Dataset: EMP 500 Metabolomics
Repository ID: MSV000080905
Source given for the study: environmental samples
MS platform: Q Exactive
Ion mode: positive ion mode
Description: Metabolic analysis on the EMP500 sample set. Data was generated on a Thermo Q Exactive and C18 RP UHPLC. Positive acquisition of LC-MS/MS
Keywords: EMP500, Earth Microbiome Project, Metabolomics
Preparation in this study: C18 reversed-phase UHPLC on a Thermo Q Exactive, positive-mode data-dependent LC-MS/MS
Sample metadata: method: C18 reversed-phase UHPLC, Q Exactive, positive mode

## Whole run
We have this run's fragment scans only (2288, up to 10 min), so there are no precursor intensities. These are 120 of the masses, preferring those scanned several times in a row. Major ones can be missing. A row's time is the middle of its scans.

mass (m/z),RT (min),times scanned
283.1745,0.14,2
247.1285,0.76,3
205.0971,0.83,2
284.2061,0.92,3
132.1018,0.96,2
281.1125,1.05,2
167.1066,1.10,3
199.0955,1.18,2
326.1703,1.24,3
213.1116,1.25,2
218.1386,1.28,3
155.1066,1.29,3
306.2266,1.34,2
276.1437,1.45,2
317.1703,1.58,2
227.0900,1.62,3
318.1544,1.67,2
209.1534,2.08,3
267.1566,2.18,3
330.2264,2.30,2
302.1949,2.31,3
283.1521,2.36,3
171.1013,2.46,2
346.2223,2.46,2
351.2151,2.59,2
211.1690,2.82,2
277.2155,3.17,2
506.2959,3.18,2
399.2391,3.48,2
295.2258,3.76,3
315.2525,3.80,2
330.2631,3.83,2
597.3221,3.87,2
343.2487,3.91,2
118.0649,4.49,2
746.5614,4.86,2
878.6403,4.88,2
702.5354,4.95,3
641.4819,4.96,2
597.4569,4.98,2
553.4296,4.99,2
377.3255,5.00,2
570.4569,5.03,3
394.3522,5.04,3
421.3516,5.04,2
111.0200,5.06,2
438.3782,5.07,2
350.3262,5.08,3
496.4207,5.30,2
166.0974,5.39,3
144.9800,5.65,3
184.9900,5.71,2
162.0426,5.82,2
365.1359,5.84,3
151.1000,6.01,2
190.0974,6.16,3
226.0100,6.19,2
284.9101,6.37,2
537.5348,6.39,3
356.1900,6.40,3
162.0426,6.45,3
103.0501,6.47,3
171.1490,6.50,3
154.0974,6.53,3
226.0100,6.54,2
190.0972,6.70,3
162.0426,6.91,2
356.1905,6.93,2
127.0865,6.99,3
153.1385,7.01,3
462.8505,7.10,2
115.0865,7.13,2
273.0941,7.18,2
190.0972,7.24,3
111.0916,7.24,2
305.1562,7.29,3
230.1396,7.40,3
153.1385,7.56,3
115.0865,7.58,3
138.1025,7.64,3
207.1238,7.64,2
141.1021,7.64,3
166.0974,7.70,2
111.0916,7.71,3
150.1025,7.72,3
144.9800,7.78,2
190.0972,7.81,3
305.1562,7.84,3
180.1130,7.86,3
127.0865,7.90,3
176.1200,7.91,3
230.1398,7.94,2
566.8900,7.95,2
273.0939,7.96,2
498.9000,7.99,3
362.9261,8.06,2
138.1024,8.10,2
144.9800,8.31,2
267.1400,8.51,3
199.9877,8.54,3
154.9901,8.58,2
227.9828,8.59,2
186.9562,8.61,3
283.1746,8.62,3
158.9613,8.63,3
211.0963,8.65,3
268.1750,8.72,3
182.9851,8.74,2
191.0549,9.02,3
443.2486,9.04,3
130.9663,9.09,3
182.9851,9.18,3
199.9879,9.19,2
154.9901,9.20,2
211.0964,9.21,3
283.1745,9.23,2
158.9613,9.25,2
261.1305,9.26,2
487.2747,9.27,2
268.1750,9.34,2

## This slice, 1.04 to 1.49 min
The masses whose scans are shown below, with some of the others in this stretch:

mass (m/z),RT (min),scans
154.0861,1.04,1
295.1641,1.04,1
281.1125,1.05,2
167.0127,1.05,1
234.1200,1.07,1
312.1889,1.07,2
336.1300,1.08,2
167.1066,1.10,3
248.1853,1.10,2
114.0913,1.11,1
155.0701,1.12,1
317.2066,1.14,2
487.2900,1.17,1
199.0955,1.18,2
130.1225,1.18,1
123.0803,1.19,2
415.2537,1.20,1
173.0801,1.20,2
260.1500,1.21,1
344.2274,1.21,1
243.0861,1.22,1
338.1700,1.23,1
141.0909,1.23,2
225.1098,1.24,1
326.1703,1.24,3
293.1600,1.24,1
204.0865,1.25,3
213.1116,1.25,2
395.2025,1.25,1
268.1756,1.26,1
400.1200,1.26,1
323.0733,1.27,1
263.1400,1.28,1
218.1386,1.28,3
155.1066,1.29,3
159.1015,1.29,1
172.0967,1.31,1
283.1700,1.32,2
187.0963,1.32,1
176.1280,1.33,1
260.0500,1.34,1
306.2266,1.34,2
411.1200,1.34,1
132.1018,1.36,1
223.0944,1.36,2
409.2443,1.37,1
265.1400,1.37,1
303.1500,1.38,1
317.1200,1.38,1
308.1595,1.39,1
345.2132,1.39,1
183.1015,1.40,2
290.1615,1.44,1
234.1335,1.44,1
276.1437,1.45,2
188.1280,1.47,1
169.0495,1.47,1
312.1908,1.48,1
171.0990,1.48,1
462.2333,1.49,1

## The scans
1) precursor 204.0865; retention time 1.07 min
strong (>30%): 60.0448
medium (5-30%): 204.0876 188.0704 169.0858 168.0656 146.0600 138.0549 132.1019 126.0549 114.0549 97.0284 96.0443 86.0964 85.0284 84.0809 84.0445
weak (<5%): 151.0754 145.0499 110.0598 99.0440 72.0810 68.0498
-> The ion is C8H14NO5+.
Fragment ions:
  60.0448 = C2H6NO+
  68.0498 = C4H6N+
  84.0445 = C4H6NO+
  84.0809 = C5H10N+
  85.0284 = C4H5O2+
  86.0964 = C5H12N+
  96.0443 = C5H6NO+
  97.0284 = C5H5O2+
  99.0440 = C5H7O2+
  114.0549 = C5H8NO2+
  126.0549 = C6H8NO2+
  132.1019 = C6H14NO2+
  138.0549 = C7H8NO2+
  145.0499 = C6H9O4+
  168.0656 = C8H10NO3+
  204.0876 = precursor

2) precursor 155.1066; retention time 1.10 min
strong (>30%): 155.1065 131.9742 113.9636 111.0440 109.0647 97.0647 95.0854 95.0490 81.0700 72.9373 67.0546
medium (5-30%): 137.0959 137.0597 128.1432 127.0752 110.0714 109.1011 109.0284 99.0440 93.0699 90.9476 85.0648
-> Likely formula C9H14O2 ([M+H]+, ion C9H15O2+).
Fragment ions:
  67.0546 = C5H7+
  81.0700 = C6H9+
  85.0648 = C5H9O+
  93.0699 = C7H9+
  95.0490 = C6H7O+
  95.0854 = C7H11+
  97.0647 = C6H9O+
  99.0440 = C5H7O2+
  109.0647 = C7H9O+
  109.1011 = C8H13+
  111.0440 = C6H7O2+
  127.0752 = C7H11O2+
  137.0959 = C9H13O+
  155.1065 = precursor

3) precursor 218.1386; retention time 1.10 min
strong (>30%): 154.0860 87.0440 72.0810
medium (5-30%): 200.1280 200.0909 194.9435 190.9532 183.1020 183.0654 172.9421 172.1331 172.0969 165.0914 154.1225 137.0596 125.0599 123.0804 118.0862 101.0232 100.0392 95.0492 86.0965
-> The ion is C10H20NO4+.
Fragment ions:
  87.0440 = C4H7O2+
  95.0492 = C6H7O+
  101.0232 = C4H5O3+
  123.0804 = C8H11O+
  125.0599 = C7H9O2+
  137.0596 = C8H9O2+
  154.0860 = C8H12NO2+
  154.1225 = C9H16NO+
  165.0914 = C10H13O2+
  172.0969 = C8H14NO3+
  172.1331 = C9H18NO2+
  183.1020 = C10H15O3+
  200.1280 = C10H18NO3+

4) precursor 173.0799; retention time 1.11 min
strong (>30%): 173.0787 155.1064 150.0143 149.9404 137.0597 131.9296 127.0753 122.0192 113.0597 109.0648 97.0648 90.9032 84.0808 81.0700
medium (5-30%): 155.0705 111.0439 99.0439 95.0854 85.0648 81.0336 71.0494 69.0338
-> Losses from the precursor: 2 H2O to 137.0597, CH2O2 to 127.0753, C2H4O2 to 113.0597, CH2O2 + H2O to 109.0648. Small ions: 155.0705 C8H11O3+, 127.0753 C7H11O2+, 113.0597 C6H9O2+, 111.0439 C6H7O2+, 109.0648 C7H9O+, 99.0439 C5H7O2+, 97.0648 C6H9O+, 95.0854 C7H11+, 85.0648 C5H9O+, 81.0700 C6H9+, 81.0336 C5H5O+, 71.0494 C4H7O+, 69.0338 C4H5O+. Formula: undetermined. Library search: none.

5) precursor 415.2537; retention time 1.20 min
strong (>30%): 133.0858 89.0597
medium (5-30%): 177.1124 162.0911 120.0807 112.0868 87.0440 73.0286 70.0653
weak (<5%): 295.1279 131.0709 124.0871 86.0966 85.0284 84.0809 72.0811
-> Small ions: 133.0858 C6H13O3+, 120.0807 C8H10N+, 112.0868 C5H10N3+, 89.0597 C4H9O2+, 87.0440 C4H7O2+, 73.0286 C3H5O2+, 70.0653 C4H8N+. Possible markers: 133.0858 (polyethylene glycol unit), 89.0597 (polyethylene glycol unit). Formula: undetermined. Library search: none.

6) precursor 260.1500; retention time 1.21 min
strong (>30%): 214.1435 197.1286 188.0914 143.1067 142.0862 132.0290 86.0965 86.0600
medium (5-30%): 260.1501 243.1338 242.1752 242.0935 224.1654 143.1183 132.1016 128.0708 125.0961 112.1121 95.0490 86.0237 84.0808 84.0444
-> Best ion formula, uncertain: C12H22NO5+. A better scan would help confirm this.
Fragment ions:
  84.0444 = C4H6NO+
  84.0808 = C5H10N+
  86.0237 = C3H4NO2+
  86.0600 = C4H8NO+
  86.0965 = C5H12N+
  95.0490 = C6H7O+
  112.1121 = C7H14N+
  125.0961 = C8H13O+
  128.0708 = C6H10NO2+
  132.0290 = C4H6NO4+
  132.1016 = C6H14NO2+
  142.0862 = C7H12NO2+
  143.1067 = C8H15O2+
  188.0914 = C8H14NO4+
  214.1435 = C11H20NO3+
  260.1501 = precursor

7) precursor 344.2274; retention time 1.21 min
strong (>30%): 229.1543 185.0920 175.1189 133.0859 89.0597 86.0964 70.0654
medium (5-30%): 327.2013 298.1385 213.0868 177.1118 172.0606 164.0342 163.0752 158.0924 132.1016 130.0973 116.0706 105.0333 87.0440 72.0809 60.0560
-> Best ion formula, uncertain: C14H34NO8+.
Fragment ions:
  87.0440 = C4H7O2+
  89.0597 = C4H9O2+
  105.0333 = C7H5O+
  133.0859 = C6H13O3+
  163.0752 = C10H11O2+
  172.0606 = C7H10NO4+
  177.1118 = C8H17O4+
  327.2013 = C14H31O8+

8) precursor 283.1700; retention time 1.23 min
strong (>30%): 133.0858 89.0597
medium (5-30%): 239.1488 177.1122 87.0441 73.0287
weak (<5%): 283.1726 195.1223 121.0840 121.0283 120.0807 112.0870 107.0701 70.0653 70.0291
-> Small ions: 133.0858 C6H13O3+, 89.0597 C4H9O2+, 87.0441 C4H7O2+, 73.0287 C3H5O2+. Possible markers: 133.0858 (polyethylene glycol unit), 89.0597 (polyethylene glycol unit). Formula: undetermined. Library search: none.

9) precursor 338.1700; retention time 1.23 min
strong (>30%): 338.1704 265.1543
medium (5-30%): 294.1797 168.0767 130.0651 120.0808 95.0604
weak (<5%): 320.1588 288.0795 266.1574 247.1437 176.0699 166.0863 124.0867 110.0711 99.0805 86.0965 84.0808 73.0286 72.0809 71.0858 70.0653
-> Best ion formula, uncertain: C16H24N3O5+.
Fragment ions:
  70.0653 = C4H8N+
  71.0858 = C5H11+
  73.0286 = C3H5O2+
  95.0604 = C5H7N2+
  110.0711 = C5H8N3+
  120.0808 = C8H10N+
  124.0867 = C6H10N3+
  130.0651 = C9H8N+
  168.0767 = C7H10N3O2+
  247.1437 = C14H19N2O2+
  265.1543 = C14H21N2O3+
  338.1704 = precursor

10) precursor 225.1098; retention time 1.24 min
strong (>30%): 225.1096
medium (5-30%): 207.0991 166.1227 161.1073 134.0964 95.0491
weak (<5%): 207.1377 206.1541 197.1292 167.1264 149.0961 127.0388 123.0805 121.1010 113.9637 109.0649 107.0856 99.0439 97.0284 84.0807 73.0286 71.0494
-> Losses from the precursor: H2O to 207.0991. Small ions: 161.1073 C10H13N2+, 134.0964 C9H12N+, 99.0439 C5H7O2+, 84.0807 C5H10N+, 73.0286 C3H5O2+, 71.0494 C4H7O+. Possible markers: 84.0807 (lysine or pipecolate immonium). Formula: undetermined. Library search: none.

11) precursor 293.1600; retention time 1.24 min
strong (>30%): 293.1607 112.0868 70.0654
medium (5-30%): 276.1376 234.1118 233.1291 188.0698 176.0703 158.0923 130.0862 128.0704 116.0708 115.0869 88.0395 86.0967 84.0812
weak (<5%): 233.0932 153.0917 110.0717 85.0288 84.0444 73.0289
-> Likely formula C14H20N4O3 ([M+H]+, ion C14H21N4O3+).
Structure candidates for C14H20N4O3 [M+H]+, most likely first:
  NC(=NCCCC(N)C(=O)O)NC(=O)Cc1ccccc1 (35%)
  NC(N)=NCCCC(N)C(=O)OC(=O)Cc1ccccc1 (6%)
  CC(C=NC(CCCN=C(N)N)C(=O)O)=Cc1ccco1 (4%)
  not listed (55%)
Fragment ions:
  70.0654 = C4H8N+
  73.0289 = C3H5O2+
  84.0812 = C5H10N+
  85.0288 = C4H5O2+
  86.0967 = C5H12N+
  88.0395 = C3H6NO2+
  110.0717 = C5H8N3+
  112.0868 = C5H10N3+
  115.0869 = C5H11N2O+
  116.0708 = C5H10NO2+
  128.0704 = C6H10NO2+
  130.0862 = C6H12NO2+
  153.0917 = C9H13O2+
  158.0923 = C6H12N3O2+
  176.0703 = C10H10NO2+
  188.0698 = C11H10NO2+
  233.1291 = C13H17N2O2+
  234.1118 = C13H16NO3+
  293.1607 = precursor

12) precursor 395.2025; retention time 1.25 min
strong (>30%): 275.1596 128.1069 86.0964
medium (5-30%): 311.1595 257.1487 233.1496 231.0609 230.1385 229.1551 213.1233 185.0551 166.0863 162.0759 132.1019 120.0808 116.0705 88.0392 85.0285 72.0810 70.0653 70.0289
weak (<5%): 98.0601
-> Best ion formula, uncertain: C16H31N2O9+.
Fragment ions:
  70.0289 = C3H4NO+
  70.0653 = C4H8N+
  72.0810 = C4H10N+
  85.0285 = C4H5O2+
  86.0964 = C5H12N+
  88.0392 = C3H6NO2+
  98.0601 = C5H8NO+
  116.0705 = C5H10NO2+
  120.0808 = C8H10N+
  128.1069 = C7H14NO+
  132.1019 = C6H14NO2+
  162.0759 = C6H12NO4+
  166.0863 = C9H12NO2+
  185.0551 = C7H9N2O4+
  213.1233 = C10H17N2O3+
  229.1551 = C11H21N2O3+
  230.1385 = C11H20NO4+
  233.1496 = C10H21N2O4+
  257.1487 = C12H21N2O4+
  275.1596 = C12H23N2O5+
  311.1595 = C15H23N2O5+

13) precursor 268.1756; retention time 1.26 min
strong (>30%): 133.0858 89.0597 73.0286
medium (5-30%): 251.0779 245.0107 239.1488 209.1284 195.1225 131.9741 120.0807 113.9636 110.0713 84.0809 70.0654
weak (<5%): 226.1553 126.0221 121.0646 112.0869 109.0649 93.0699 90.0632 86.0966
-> Likely formula C11H22O6 ([M+NH4]+, ion C11H26NO6+).
Structure candidates for C11H22O6 [M+NH4]+, most likely first:
  3-[2-[2-[2-(2-hydroxyethoxy)ethoxy]ethoxy]ethoxy]propanal, O=CCCOCCOCCOCCOCCO (7%)
  OCCOCCOCCOCCC1OCCO1 (in silico) (5%)
  not listed (88%)
Fragment ions:
  73.0286 = C3H5O2+
  89.0597 = C4H9O2+
  133.0858 = C6H13O3+
  195.1225 = C8H19O5+
  239.1488 = C10H23O6+

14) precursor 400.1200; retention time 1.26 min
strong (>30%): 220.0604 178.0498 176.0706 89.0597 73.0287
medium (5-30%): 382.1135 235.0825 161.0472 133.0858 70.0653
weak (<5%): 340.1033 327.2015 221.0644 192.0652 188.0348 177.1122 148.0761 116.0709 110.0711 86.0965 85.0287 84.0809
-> Small ions: 133.0858 C6H13O3+, 89.0597 C4H9O2+, 73.0287 C3H5O2+, 70.0653 C4H8N+. Possible markers: 133.0858 (polyethylene glycol unit), 89.0597 (polyethylene glycol unit). Formula: undetermined. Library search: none.

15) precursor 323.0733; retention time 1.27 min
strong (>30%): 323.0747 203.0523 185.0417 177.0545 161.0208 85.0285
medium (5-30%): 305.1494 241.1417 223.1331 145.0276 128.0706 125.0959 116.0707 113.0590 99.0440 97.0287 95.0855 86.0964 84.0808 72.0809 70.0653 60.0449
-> Losses from the precursor: C6H10O5 to 161.0208. Small ions: 128.0706 C6H10NO2+, 125.0959 C8H13O+, 116.0707 C5H10NO2+, 99.0440 C5H7O2+, 97.0287 C5H5O2+, 95.0855 C7H11+, 86.0964 C5H12N+, 85.0285 C4H5O2+, 84.0808 C5H10N+, 72.0809 C4H10N+, 70.0653 C4H8N+, 60.0449 C2H6NO+. Possible markers: 84.0808 (lysine or pipecolate immonium), 70.0653 (proline immonium). Formula: undetermined. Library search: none.

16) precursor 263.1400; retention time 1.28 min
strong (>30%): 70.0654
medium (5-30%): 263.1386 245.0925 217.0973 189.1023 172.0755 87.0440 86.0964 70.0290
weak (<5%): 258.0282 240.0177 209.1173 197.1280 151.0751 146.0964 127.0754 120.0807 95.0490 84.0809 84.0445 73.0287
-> Best ion formula, uncertain: C14H19N2O3+. A better scan would help confirm this.
Fragment ions:
  70.0290 = C3H4NO+
  70.0654 = C4H8N+
  86.0964 = C5H12N+
  87.0440 = C4H7O2+
  172.0755 = C11H10NO+
  189.1023 = C11H13N2O+
  217.0973 = C12H13N2O2+
  263.1386 = precursor

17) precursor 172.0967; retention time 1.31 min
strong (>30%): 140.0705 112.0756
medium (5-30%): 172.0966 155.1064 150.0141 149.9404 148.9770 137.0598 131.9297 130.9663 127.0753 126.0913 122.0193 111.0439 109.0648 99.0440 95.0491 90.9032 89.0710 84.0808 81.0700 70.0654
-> Likely formula C8H13NO3 ([M+H]+, ion C8H14NO3+).
Fragment ions:
  70.0654 = C4H8N+
  81.0700 = C6H9+
  84.0808 = C5H10N+
  95.0491 = C6H7O+
  99.0440 = C5H7O2+
  109.0648 = C7H9O+
  111.0439 = C6H7O2+
  112.0756 = C6H10NO+
  126.0913 = C7H12NO+
  127.0753 = C7H11O2+
  137.0598 = C8H9O2+
  140.0705 = C7H10NO2+
  172.0966 = precursor

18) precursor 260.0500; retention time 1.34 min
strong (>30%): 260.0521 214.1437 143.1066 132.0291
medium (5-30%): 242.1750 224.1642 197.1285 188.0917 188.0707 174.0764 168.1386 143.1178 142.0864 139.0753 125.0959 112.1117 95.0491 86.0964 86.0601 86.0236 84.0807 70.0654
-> Small ions: 86.0236 C3H4NO2+. Formula: undetermined. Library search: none.

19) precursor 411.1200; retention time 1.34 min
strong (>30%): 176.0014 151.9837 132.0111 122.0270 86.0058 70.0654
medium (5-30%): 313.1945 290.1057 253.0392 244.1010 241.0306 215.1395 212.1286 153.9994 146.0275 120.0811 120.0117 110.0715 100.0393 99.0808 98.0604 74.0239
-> Small ions: 120.0811 C8H10N+, 110.0715 C5H8N3+, 100.0393 C4H6NO2+, 99.0808 C6H11O+, 98.0604 C5H8NO+, 74.0239 C2H4NO2+, 70.0654 C4H8N+. Possible markers: 120.0811 (phenylalanine immonium), 70.0654 (proline immonium). Formula: undetermined. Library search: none.

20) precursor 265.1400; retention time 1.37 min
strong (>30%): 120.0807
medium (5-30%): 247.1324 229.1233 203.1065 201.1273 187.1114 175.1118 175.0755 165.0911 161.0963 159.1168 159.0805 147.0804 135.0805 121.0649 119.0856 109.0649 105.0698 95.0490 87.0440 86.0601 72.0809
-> Small ions: 109.0649 C7H9O+, 95.0490 C6H7O+, 87.0440 C4H7O2+, 86.0601 C4H8NO+, 72.0809 C4H10N+. Formula: undetermined. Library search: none.

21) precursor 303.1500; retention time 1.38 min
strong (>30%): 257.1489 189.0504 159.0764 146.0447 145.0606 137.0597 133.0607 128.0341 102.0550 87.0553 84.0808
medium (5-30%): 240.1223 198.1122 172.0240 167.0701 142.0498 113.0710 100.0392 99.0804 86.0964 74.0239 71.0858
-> Small ions: 159.0764 C6H11N2O3+, 145.0606 C5H9N2O3+, 142.0498 C6H8NO3+, 128.0341 C5H6NO3+, 113.0710 C5H9N2O+, 102.0550 C4H8NO2+, 100.0392 C4H6NO2+, 99.0804 C6H11O+, 87.0553 C3H7N2O+, 86.0964 C5H12N+, 84.0808 C5H10N+, 74.0239 C2H4NO2+, 71.0858 C5H11+. Possible markers: 86.0964 (leucine or isoleucine immonium), 84.0808 (lysine or pipecolate immonium). Formula: undetermined. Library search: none.

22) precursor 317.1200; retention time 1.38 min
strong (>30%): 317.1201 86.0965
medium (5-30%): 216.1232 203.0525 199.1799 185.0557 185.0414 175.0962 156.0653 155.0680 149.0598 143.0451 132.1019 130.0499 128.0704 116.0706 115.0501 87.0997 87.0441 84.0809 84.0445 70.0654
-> Losses from the precursor: C6H10O5 to 155.0680. Small ions: 156.0653 C7H10NO3+, 143.0451 C5H7N2O3+, 132.1019 C6H14NO2+, 128.0704 C6H10NO2+, 116.0706 C5H10NO2+, 115.0501 C4H7N2O2+, 87.0441 C4H7O2+, 86.0965 C5H12N+, 84.0809 C5H10N+, 84.0445 C4H6NO+, 70.0654 C4H8N+. Possible markers: 86.0965 (leucine or isoleucine immonium), 84.0809 (lysine or pipecolate immonium), 70.0654 (proline immonium). Formula: undetermined. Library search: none.

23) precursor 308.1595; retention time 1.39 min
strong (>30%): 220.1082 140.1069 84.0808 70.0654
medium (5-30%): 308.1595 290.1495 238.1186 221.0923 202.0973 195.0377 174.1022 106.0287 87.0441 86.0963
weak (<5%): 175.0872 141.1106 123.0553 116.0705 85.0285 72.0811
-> Likely formula C15H21N3O4 ([M+H]+, ion C15H22N3O4+). Class: Carboxylic acids and derivatives.
Fragment ions:
  70.0654 = C4H8N+
  72.0811 = C4H10N+
  84.0808 = C5H10N+
  86.0963 = C5H12N+
  87.0441 = C4H7O2+
  106.0287 = C6H4NO+
  116.0705 = C5H10NO2+
  140.1069 = C8H14NO+
  174.1022 = C10H12N3+
  202.0973 = C11H12N3O+
  220.1082 = C11H14N3O2+
  221.0923 = C11H13N2O3+
  238.1186 = C11H16N3O3+
  290.1495 = C15H20N3O3+
  308.1595 = precursor

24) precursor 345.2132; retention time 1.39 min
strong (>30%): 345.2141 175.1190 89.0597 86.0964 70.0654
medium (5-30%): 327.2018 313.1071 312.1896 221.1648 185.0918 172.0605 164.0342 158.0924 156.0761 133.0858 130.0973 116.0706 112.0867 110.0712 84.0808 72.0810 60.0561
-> Likely formula C15H28N4O5 ([M+H]+, ion C15H29N4O5+). A better scan would help confirm this.
Fragment ions:
  70.0654 = C4H8N+
  72.0810 = C4H10N+
  84.0808 = C5H10N+
  86.0964 = C5H12N+
  89.0597 = C4H9O2+
  110.0712 = C5H8N3+
  112.0867 = C5H10N3+
  116.0706 = C5H10NO2+
  130.0973 = C5H12N3O+
  133.0858 = C6H13O3+
  156.0761 = C6H10N3O2+
  158.0924 = C6H12N3O2+
  164.0342 = C8H6NO3+
  172.0605 = C7H10NO4+
  175.1190 = C6H15N4O2+
  185.0918 = C8H13N2O3+
  221.1648 = C13H21N2O+
  327.2018 = C15H27N4O4+
  345.2141 = precursor

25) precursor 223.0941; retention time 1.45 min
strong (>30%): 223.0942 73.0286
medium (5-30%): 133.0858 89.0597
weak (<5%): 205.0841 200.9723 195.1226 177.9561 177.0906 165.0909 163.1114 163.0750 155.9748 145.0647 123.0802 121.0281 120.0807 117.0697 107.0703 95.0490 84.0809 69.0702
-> Likely formula C10H16O4 ([M+Na]+, ion C10H16NaO4+). This ion alone may not settle the call.
Fragment ions:
  69.0702 = C5H9+
  73.0286 = C3H5O2+
  89.0597 = C4H9O2+
  95.0490 = C6H7O+
  107.0703 = C4H11O3+
  117.0697 = C9H9+
  123.0802 = C8H11O+
  133.0858 = C6H13O3+
  145.0647 = C10H9O+
  163.0750 = C10H11O2+
  165.0909 = C10H13O2+
  205.0841 = C10H14NaO3+
  223.0942 = precursor

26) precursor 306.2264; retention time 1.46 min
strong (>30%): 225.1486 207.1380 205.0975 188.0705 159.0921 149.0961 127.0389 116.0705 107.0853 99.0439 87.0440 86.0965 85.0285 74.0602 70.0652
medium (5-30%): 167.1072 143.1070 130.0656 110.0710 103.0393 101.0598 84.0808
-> Best ion formula, uncertain: C15H32NO5+. A better scan would help confirm this.
Fragment ions:
  70.0652 = C4H8N+
  74.0602 = C3H8NO+
  84.0808 = C5H10N+
  85.0285 = C4H5O2+
  86.0965 = C5H12N+
  87.0440 = C4H7O2+
  99.0439 = C5H7O2+
  101.0598 = C5H9O2+
  103.0393 = C4H7O3+
  107.0853 = C8H11+
  116.0705 = C5H10NO2+
  127.0389 = C6H7O3+
  130.0656 = C9H8N+
  143.1070 = C8H15O2+
  149.0961 = C10H13O+
  167.1072 = C10H15O2+
  207.1380 = C13H19O2+
  225.1486 = C13H21O3+

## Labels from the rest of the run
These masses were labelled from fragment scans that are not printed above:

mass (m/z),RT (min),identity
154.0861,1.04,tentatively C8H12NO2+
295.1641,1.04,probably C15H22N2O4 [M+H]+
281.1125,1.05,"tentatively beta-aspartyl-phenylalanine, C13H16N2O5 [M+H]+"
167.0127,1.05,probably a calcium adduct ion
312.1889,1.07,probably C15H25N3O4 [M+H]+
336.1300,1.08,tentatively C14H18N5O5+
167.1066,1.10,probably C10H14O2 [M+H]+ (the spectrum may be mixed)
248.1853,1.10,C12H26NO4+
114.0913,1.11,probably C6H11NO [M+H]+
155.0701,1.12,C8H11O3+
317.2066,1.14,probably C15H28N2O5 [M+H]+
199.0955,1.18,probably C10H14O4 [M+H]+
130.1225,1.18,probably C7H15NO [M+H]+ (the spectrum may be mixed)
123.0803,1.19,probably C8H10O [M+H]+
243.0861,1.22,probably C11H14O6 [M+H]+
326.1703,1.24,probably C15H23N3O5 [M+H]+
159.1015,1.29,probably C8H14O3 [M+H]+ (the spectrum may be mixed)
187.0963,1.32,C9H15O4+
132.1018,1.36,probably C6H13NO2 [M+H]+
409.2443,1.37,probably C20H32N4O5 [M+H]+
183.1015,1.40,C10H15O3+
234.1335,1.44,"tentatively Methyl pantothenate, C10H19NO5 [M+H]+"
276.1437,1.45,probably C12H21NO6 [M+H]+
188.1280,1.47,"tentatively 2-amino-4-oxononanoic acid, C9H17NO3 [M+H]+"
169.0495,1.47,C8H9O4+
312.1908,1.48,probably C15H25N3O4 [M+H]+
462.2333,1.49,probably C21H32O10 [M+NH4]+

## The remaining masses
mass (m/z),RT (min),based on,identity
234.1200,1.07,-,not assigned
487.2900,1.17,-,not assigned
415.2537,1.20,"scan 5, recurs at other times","not assigned (perhaps background, or a peak's tail)"
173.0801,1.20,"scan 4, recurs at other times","not assigned (perhaps background, or a peak's tail)"
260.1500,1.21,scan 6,tentatively C12H22NO5+
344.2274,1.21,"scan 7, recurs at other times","tentatively C14H34NO8+ (perhaps background, or a peak's tail)"
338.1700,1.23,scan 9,tentatively C16H24N3O5+
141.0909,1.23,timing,probably [M+H-H2O]+ of the molecule that gives 159.1015 (C8H14O3)
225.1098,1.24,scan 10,not assigned
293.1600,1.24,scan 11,probably C14H20N4O3 [M+H]+
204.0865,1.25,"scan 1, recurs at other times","C8H14NO5+ (perhaps background, or a peak's tail)"
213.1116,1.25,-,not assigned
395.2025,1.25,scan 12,tentatively C16H31N2O9+
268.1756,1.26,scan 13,probably C11H22O6 [M+NH4]+
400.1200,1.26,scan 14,not assigned
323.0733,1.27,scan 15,not assigned
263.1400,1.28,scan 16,tentatively C14H19N2O3+
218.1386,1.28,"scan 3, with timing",probably [M+NH4]+ of the molecule that gives 223.0944 (C10H16O4)
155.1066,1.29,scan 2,probably C9H14O2 [M+H]+
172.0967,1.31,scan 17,probably C8H13NO3 [M+H]+
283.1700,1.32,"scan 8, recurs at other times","not assigned (perhaps background, or a peak's tail)"
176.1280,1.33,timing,probably [M+NH4]+ of the molecule that gives 159.1015 (C8H14O3)
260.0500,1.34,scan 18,not assigned
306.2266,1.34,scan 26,tentatively C15H32NO5+
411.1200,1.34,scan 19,not assigned
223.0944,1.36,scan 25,probably C10H16O4 [M+Na]+
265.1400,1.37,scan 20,not assigned
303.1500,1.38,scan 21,not assigned
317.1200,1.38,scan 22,not assigned
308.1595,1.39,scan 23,probably C15H21N3O4 [M+H]+
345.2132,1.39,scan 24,probably C15H28N4O5 [M+H]+
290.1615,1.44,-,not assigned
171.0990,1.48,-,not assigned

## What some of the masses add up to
- At 1.29 min, 3 masses probably come from one molecule, C8H14O3: 159.1015 [M+H]+, 176.1280 [M+NH4]+ and 141.0909 [M+H-H2O]+.
- At 1.36 min, 2 masses probably come from one molecule, C10H16O4: 223.0944 [M+Na]+ and 218.1386 [M+NH4]+.